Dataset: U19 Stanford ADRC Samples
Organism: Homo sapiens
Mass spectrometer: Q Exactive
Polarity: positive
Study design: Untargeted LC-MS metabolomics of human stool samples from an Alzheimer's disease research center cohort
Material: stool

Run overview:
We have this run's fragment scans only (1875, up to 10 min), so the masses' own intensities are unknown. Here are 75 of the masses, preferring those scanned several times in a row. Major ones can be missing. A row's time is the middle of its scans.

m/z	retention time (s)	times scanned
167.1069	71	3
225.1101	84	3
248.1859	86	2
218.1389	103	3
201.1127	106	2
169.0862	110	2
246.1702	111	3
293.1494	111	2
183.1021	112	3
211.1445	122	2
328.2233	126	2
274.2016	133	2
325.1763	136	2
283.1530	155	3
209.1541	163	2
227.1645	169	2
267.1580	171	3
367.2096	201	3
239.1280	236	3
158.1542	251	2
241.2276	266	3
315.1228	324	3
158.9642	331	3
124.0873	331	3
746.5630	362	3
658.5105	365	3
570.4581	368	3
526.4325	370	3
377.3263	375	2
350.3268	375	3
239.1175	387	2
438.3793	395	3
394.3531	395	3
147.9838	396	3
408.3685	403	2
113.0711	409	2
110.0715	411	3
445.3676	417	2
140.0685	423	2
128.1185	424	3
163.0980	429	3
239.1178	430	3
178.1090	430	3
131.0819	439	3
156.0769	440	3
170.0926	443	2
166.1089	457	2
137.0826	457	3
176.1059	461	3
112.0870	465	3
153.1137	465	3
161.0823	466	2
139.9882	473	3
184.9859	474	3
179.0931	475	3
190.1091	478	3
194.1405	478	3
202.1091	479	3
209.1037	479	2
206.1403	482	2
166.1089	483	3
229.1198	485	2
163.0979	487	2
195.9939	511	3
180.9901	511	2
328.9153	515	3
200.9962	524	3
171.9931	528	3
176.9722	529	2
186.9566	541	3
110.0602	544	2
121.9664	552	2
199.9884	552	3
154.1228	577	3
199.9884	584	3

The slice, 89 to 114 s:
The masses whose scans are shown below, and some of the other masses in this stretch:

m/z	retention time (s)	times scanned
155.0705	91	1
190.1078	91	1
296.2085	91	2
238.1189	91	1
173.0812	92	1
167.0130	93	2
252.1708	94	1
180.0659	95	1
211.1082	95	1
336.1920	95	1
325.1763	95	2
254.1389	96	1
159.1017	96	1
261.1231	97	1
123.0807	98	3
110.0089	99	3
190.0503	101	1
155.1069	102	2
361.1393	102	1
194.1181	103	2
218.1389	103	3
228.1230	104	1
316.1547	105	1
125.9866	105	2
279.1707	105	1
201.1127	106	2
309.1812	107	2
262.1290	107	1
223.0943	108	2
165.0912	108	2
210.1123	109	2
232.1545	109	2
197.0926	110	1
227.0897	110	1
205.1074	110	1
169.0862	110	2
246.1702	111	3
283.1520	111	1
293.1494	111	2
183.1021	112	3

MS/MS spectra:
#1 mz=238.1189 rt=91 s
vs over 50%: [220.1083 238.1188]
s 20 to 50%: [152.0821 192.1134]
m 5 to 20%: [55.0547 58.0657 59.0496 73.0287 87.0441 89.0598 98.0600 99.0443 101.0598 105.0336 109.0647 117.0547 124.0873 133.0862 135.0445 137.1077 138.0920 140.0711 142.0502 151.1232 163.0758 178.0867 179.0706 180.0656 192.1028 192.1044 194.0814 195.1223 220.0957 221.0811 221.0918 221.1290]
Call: C11H16N3O3+; most likely C11H15N3O3 as [M+H]+. No structure assigned.
Assigned peaks: 55.0547 C4H7+ (loss of C7H9N3O3); 58.0657 C3H8N+ (loss of C8H8N2O3); 59.0496 C3H7O+ (loss of C8H9N3O2); 73.0287 C3H5O2+ (loss of C8H11N3O); 87.0441 C4H7O2+ (loss of C7H9N3O); 98.0600 C5H8NO+ (loss of C6H8N2O2); 99.0443 C5H7O2+ (loss of C6H9N3O); 101.0598 C5H9O2+ (loss of C6H7N3O); 105.0336 C7H5O+ (loss of C4H11N3O2); 109.0647 C7H9O+ (loss of C4H7N3O2); 117.0547 C5H9O3+ (loss of C6H7N3); 124.0873 C6H10N3+ (loss of C5H6O3); 135.0445 C8H7O2+ (loss of C3H9N3O); 137.1077 C8H13N2+ (loss of C3H3NO3); 138.0920 C8H12NO+ (loss of C3H4N2O2); 140.0711 C7H10NO2+ (loss of C4H6N2O); 142.0502 C6H8NO3+ (loss of C5H8N2); 151.1232 C9H15N2+ (loss of C2HNO3); 152.0821 C7H10N3O+ (loss of C4H6O2); 163.0758 C10H11O2+ (loss of CH5N3O); 178.0867 C10H12NO2+ (loss of CH4N2O); 179.0706 C10H11O3+ (loss of CH5N3); 180.0656 C9H10NO3+ (loss of C2H6N2); 192.1134 C10H14N3O+ (loss of CH2O2); 194.0814 C10H12NO3+ (loss of CH4N2); 220.1083 C11H14N3O2+ (loss of H2O); 221.0918 C11H13N2O3+ (loss of NH3); 238.1188 precursor

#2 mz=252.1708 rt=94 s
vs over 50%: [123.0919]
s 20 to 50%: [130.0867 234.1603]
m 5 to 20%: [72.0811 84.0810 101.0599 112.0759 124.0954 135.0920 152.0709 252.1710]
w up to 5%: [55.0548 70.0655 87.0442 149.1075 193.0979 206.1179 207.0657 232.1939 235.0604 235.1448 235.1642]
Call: Composition C13H22N3O2+; not identified further.
Assigned peaks: 72.0811 C4H10N+ (loss of C9H12N2O2); 84.0810 C5H10N+ (loss of C8H12N2O2); 87.0442 C4H7O2+ (loss of C9H15N3); 101.0599 C5H9O2+ (loss of C8H13N3); 112.0759 C6H10NO+ (loss of C7H12N2O); 123.0919 C7H11N2+ (loss of C6H11NO2); 130.0867 C6H12NO2+ (loss of C7H10N2); 135.0920 C8H11N2+ (loss of C5H11NO2); 149.1075 C9H13N2+ (loss of C4H9NO2); 152.0709 C8H10NO2+ (loss of C5H12N2); 234.1603 C13H20N3O+ (loss of H2O); 252.1710 precursor

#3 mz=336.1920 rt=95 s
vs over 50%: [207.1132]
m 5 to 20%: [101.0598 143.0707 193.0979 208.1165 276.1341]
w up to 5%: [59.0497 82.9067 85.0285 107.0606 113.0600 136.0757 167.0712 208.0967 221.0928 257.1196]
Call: Ion formula probably C17H26N3O4+.
Assigned peaks: 101.0598 C5H9O2+; 136.0757 C8H10NO+; 143.0707 C7H11O3+ (loss of C10H15N3O); 193.0979 C10H13N2O2+ (loss of C7H13NO2); 207.1132 C11H15N2O2+ (loss of C6H11NO2); 276.1341 C14H18N3O3+ (loss of C3H8O)

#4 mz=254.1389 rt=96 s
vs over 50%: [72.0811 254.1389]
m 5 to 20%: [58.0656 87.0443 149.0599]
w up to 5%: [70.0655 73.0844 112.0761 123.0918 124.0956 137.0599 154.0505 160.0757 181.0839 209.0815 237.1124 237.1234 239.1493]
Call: Composition C13H20NO4+; not identified further.
Candidates for C13H19NO4 [M+H]+, with the chance of each: 4-[2-(dimethylamino)ethoxy]-3,5-dimethoxybenzaldehyde, COc1cc(C=O)cc(OC)c1OCCN(C)C 10%; something else 90%
Assigned peaks: 58.0656 C3H8N+ (loss of C10H12O4); 72.0811 C4H10N+ (loss of C9H10O4); 87.0443 C4H7O2+ (loss of C9H13NO2); 149.0599 C9H9O2+ (loss of C4H11NO2); 254.1389 precursor

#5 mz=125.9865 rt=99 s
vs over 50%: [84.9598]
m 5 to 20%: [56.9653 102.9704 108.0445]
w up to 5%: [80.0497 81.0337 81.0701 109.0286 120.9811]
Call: Probably not a sample metabolite as such: calcium adduct ion, CaC3H4NO2+.

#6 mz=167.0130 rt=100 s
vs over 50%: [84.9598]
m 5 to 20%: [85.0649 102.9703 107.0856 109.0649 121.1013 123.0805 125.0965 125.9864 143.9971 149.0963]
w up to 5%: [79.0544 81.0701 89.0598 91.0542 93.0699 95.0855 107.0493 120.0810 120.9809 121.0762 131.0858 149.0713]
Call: Probably not a sample metabolite as such: calcium adduct ion, CaC5H7N2O2+.

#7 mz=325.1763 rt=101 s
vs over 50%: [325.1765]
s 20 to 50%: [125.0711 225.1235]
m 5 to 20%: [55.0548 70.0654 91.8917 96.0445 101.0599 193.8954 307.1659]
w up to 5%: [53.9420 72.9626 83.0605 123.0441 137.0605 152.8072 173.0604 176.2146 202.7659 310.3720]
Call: Ion formula probably C16H25N2O5+. A better scan would help confirm this.
Assigned peaks: 55.0548 C4H7+; 70.0654 C4H8N+; 83.0605 C4H7N2+; 96.0445 C5H6NO+; 101.0599 C5H9O2+; 123.0441 C7H7O2+; 125.0711 C6H9N2O+; 137.0605 C8H9O2+ (loss of C8H16N2O3); 173.0604 C11H9O2+; 225.1235 C11H17N2O3+ (loss of C5H8O2); 307.1659 C16H23N2O4+ (loss of H2O); 325.1765 precursor

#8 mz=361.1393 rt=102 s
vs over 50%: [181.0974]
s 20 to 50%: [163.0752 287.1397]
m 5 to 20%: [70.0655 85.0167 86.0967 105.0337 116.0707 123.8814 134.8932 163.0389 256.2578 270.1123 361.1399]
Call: C18H21N2O6+; most likely C18H20N2O6 as [M+H]+. No structure assigned.
Assigned peaks: 70.0655 C4H8N+; 86.0967 C5H12N+; 105.0337 C7H5O+; 116.0707 C5H10NO2+; 163.0389 C9H7O3+ (loss of C9H14N2O3); 163.0752 C10H11O2+ (loss of C8H10N2O4); 181.0974 C9H13N2O2+ (loss of C9H8O4); 270.1123 C16H16NO3+ (loss of C2H5NO3); 287.1397 C16H19N2O3+ (loss of C2H2O3); 361.1399 precursor

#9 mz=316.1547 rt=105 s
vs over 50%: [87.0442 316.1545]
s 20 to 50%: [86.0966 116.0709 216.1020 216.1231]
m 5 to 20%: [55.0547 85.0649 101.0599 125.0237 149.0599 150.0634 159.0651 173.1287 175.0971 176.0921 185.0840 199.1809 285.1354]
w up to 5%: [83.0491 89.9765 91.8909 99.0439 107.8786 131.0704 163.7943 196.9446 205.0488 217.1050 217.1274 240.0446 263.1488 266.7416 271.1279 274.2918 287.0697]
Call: Composition C18H22NO4+; not identified further.
Assigned peaks: 55.0547 C4H7+; 83.0491 C5H7O+; 85.0649 C5H9O+; 86.0966 C5H12N+; 87.0442 C4H7O2+; 99.0439 C5H7O2+; 101.0599 C5H9O2+; 116.0709 C5H10NO2+; 125.0237 C6H5O3+ (loss of C12H17NO); 131.0704 C6H11O3+ (loss of C12H11NO); 149.0599 C9H9O2+ (loss of C9H13NO2); 159.0651 C7H11O4+ (loss of C11H11N); 175.0971 C8H15O4+ (loss of C10H7N); 176.0921 C7H14NO4+ (loss of C11H8); 185.0840 C12H11NO+•; 216.1020 C13H14NO2+ (loss of C5H8O2); 216.1231 C10H18NO4+ (loss of C8H4); 285.1354 C17H19NO3+•; 316.1545 precursor

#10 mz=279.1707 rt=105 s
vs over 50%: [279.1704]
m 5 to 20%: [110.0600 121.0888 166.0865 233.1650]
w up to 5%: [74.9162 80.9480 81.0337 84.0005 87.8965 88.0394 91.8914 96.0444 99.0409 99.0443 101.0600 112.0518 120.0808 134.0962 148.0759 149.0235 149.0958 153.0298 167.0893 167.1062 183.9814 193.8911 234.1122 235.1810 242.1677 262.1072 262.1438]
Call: C15H23N2O3+; most likely C15H22N2O3 as [M+H]+. No structure assigned.
Assigned peaks: 81.0337 C5H5O+ (loss of C10H18N2O2); 88.0394 C3H6NO2+ (loss of C12H17NO); 96.0444 C5H6NO+ (loss of C10H17NO2); 99.0443 C5H7O2+ (loss of C10H16N2O); 101.0600 C5H9O2+ (loss of C10H14N2O); 110.0600 C6H8NO+ (loss of C9H15NO2); 120.0808 C8H10N+ (loss of C7H13NO3); 121.0888 C8H11N+•; 134.0962 C9H12N+ (loss of C6H11NO3); 148.0759 C9H10NO+ (loss of C6H13NO2); 149.0235 C8H5O3+ (loss of C7H18N2); 149.0958 C10H13O+ (loss of C5H10N2O2); 153.0298 C6H5N2O3+ (loss of C9H18); 166.0865 C9H12NO2+ (loss of C6H11NO); 167.1062 C10H15O2+ (loss of C5H8N2O); 233.1650 C14H21N2O+ (loss of CH2O2); 234.1122 C13H16NO3+ (loss of C2H7N); 235.1810 C14H23N2O+ (loss of CO2); 262.1438 C15H20NO3+ (loss of NH3); 279.1704 precursor

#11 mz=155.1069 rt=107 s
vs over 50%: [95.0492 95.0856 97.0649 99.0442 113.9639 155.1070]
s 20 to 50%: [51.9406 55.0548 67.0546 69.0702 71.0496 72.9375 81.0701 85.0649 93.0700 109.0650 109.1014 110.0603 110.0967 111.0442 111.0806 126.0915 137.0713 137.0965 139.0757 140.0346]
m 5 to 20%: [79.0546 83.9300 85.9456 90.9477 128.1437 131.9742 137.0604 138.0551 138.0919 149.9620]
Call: C9H15O2+; most likely C9H14O2 as [M+H]+. No structure assigned.
Candidates for C9H14O2 [M+H]+, with the chance of each: 4-methyloct-3-ene-2,7-dione, CC(=O)C=C(C)CCC(C)=O 6%; 3-methyloct-3-ene-2,7-dione, CC(=O)CCC=C(C)C(C)=O 6%; something else 88%
Assigned peaks: 55.0548 C4H7+ (loss of C5H8O2); 67.0546 C5H7+ (loss of C4H8O2); 69.0702 C5H9+ (loss of C4H6O2); 71.0496 C4H7O+ (loss of C5H8O); 79.0546 C6H7+ (loss of C3H8O2); 81.0701 C6H9+ (loss of C3H6O2); 85.0649 C5H9O+ (loss of C4H6O); 93.0700 C7H9+ (loss of C2H6O2); 95.0492 C6H7O+ (loss of C3H8O); 95.0856 C7H11+ (loss of C2H4O2); 97.0649 C6H9O+ (loss of C3H6O); 99.0442 C5H7O2+ (loss of C4H8); 109.0650 C7H9O+ (loss of C2H6O); 109.1014 C8H13+ (loss of CH2O2); 111.0442 C6H7O2+ (loss of C3H8); 111.0806 C7H11O+ (loss of C2H4O); 137.0965 C9H13O+ (loss of H2O); 139.0757 C8H11O2+ (loss of CH4); 155.1070 precursor

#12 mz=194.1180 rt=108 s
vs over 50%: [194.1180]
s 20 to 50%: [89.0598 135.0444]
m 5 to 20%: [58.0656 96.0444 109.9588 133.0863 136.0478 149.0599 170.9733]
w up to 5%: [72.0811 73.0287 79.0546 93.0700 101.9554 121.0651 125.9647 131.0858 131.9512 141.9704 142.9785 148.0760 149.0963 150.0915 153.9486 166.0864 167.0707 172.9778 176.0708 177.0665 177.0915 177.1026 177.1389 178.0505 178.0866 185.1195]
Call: C11H16NO2+; most likely C11H15NO2 as [M+H]+. No structure assigned.
Assigned peaks: 58.0656 C3H8N+ (loss of C8H8O2); 72.0811 C4H10N+ (loss of C7H6O2); 73.0287 C3H5O2+ (loss of C8H11N); 79.0546 C6H7+ (loss of C5H9NO2); 93.0700 C7H9+ (loss of C4H7NO2); 96.0444 C5H6NO+ (loss of C6H10O); 121.0651 C8H9O+ (loss of C3H7NO); 131.0858 C10H11+ (loss of CH5NO2); 135.0444 C8H7O2+ (loss of C3H9N); 148.0760 C9H10NO+ (loss of C2H6O); 149.0599 C9H9O2+ (loss of C2H7N); 149.0963 C10H13O+ (loss of CH3NO); 150.0915 C9H12NO+ (loss of C2H4O); 166.0864 C9H12NO2+ (loss of C2H4); 177.0915 C11H13O2+ (loss of NH3); 178.0866 C10H12NO2+ (loss of CH4); 194.1180 precursor

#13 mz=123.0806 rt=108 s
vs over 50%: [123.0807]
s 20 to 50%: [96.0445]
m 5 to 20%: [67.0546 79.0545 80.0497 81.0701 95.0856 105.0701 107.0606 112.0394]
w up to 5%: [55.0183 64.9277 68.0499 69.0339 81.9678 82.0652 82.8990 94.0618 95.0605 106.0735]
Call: Composition C8H11O+; not identified further.

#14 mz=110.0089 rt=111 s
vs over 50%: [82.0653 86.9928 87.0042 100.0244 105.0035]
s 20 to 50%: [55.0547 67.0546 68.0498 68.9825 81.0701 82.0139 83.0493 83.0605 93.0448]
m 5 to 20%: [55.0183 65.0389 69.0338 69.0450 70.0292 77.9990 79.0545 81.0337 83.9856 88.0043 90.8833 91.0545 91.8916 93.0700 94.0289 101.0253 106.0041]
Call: Probably not a sample metabolite as such: magnesium adduct ion, MgC3H4NO2+.

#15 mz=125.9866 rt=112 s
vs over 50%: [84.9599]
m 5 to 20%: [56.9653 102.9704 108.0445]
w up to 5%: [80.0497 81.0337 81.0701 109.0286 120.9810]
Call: Probably not a sample metabolite as such: calcium adduct ion, CaC3H4NO2+.

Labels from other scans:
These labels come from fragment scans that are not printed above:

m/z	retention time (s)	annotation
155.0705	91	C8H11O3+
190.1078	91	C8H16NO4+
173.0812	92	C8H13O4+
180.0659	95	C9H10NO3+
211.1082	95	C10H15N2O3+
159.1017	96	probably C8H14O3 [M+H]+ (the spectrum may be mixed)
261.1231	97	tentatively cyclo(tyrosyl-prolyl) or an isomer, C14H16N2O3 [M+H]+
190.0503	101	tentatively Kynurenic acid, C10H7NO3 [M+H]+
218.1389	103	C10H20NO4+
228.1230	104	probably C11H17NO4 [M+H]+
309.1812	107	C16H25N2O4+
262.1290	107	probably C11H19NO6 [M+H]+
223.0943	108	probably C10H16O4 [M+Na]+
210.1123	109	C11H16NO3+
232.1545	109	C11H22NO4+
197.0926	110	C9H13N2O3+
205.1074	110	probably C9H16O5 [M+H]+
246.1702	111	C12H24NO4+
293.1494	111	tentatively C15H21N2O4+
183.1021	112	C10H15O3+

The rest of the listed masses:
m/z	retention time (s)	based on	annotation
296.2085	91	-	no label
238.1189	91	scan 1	probably C11H15N3O3 [M+H]+
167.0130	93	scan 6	probably a calcium adduct ion
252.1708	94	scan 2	C13H22N3O2+
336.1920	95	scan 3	tentatively C17H26N3O4+
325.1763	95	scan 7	tentatively C16H25N2O5+
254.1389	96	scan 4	C13H20NO4+
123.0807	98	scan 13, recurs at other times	probably C8H11O+ (perhaps background, or a peak's tail)
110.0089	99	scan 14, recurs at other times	probably a magnesium adduct ion (perhaps background, or a peak's tail)
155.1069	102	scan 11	probably C9H14O2 [M+H]+
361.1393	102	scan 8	probably C18H20N2O6 [M+H]+
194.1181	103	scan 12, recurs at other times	probably C11H15NO2 [M+H]+ (perhaps background, or a peak's tail)
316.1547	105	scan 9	C18H22NO4+
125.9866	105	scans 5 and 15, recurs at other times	probably a calcium adduct ion (perhaps background, or a peak's tail)
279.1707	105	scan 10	probably C15H22N2O3 [M+H]+
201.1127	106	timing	probably [M+H]+ of the molecule that gives 223.0943 (C10H16O4)
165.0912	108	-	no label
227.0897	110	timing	probably [M+Na]+ of the molecule that gives 205.1074 (C9H16O5)
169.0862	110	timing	probably [M+H-2H2O]+ of the molecule that gives 205.1074 (C9H16O5)
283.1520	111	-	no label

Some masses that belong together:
- At 108 s, 2 masses probably come from one molecule, C10H16O4: 223.0943 [M+Na]+ and 201.1127 [M+H]+.
- At 110 s, 3 masses probably come from one molecule, C9H16O5: 205.1074 [M+H]+, 227.0897 [M+Na]+ and 169.0862 [M+H-2H2O]+.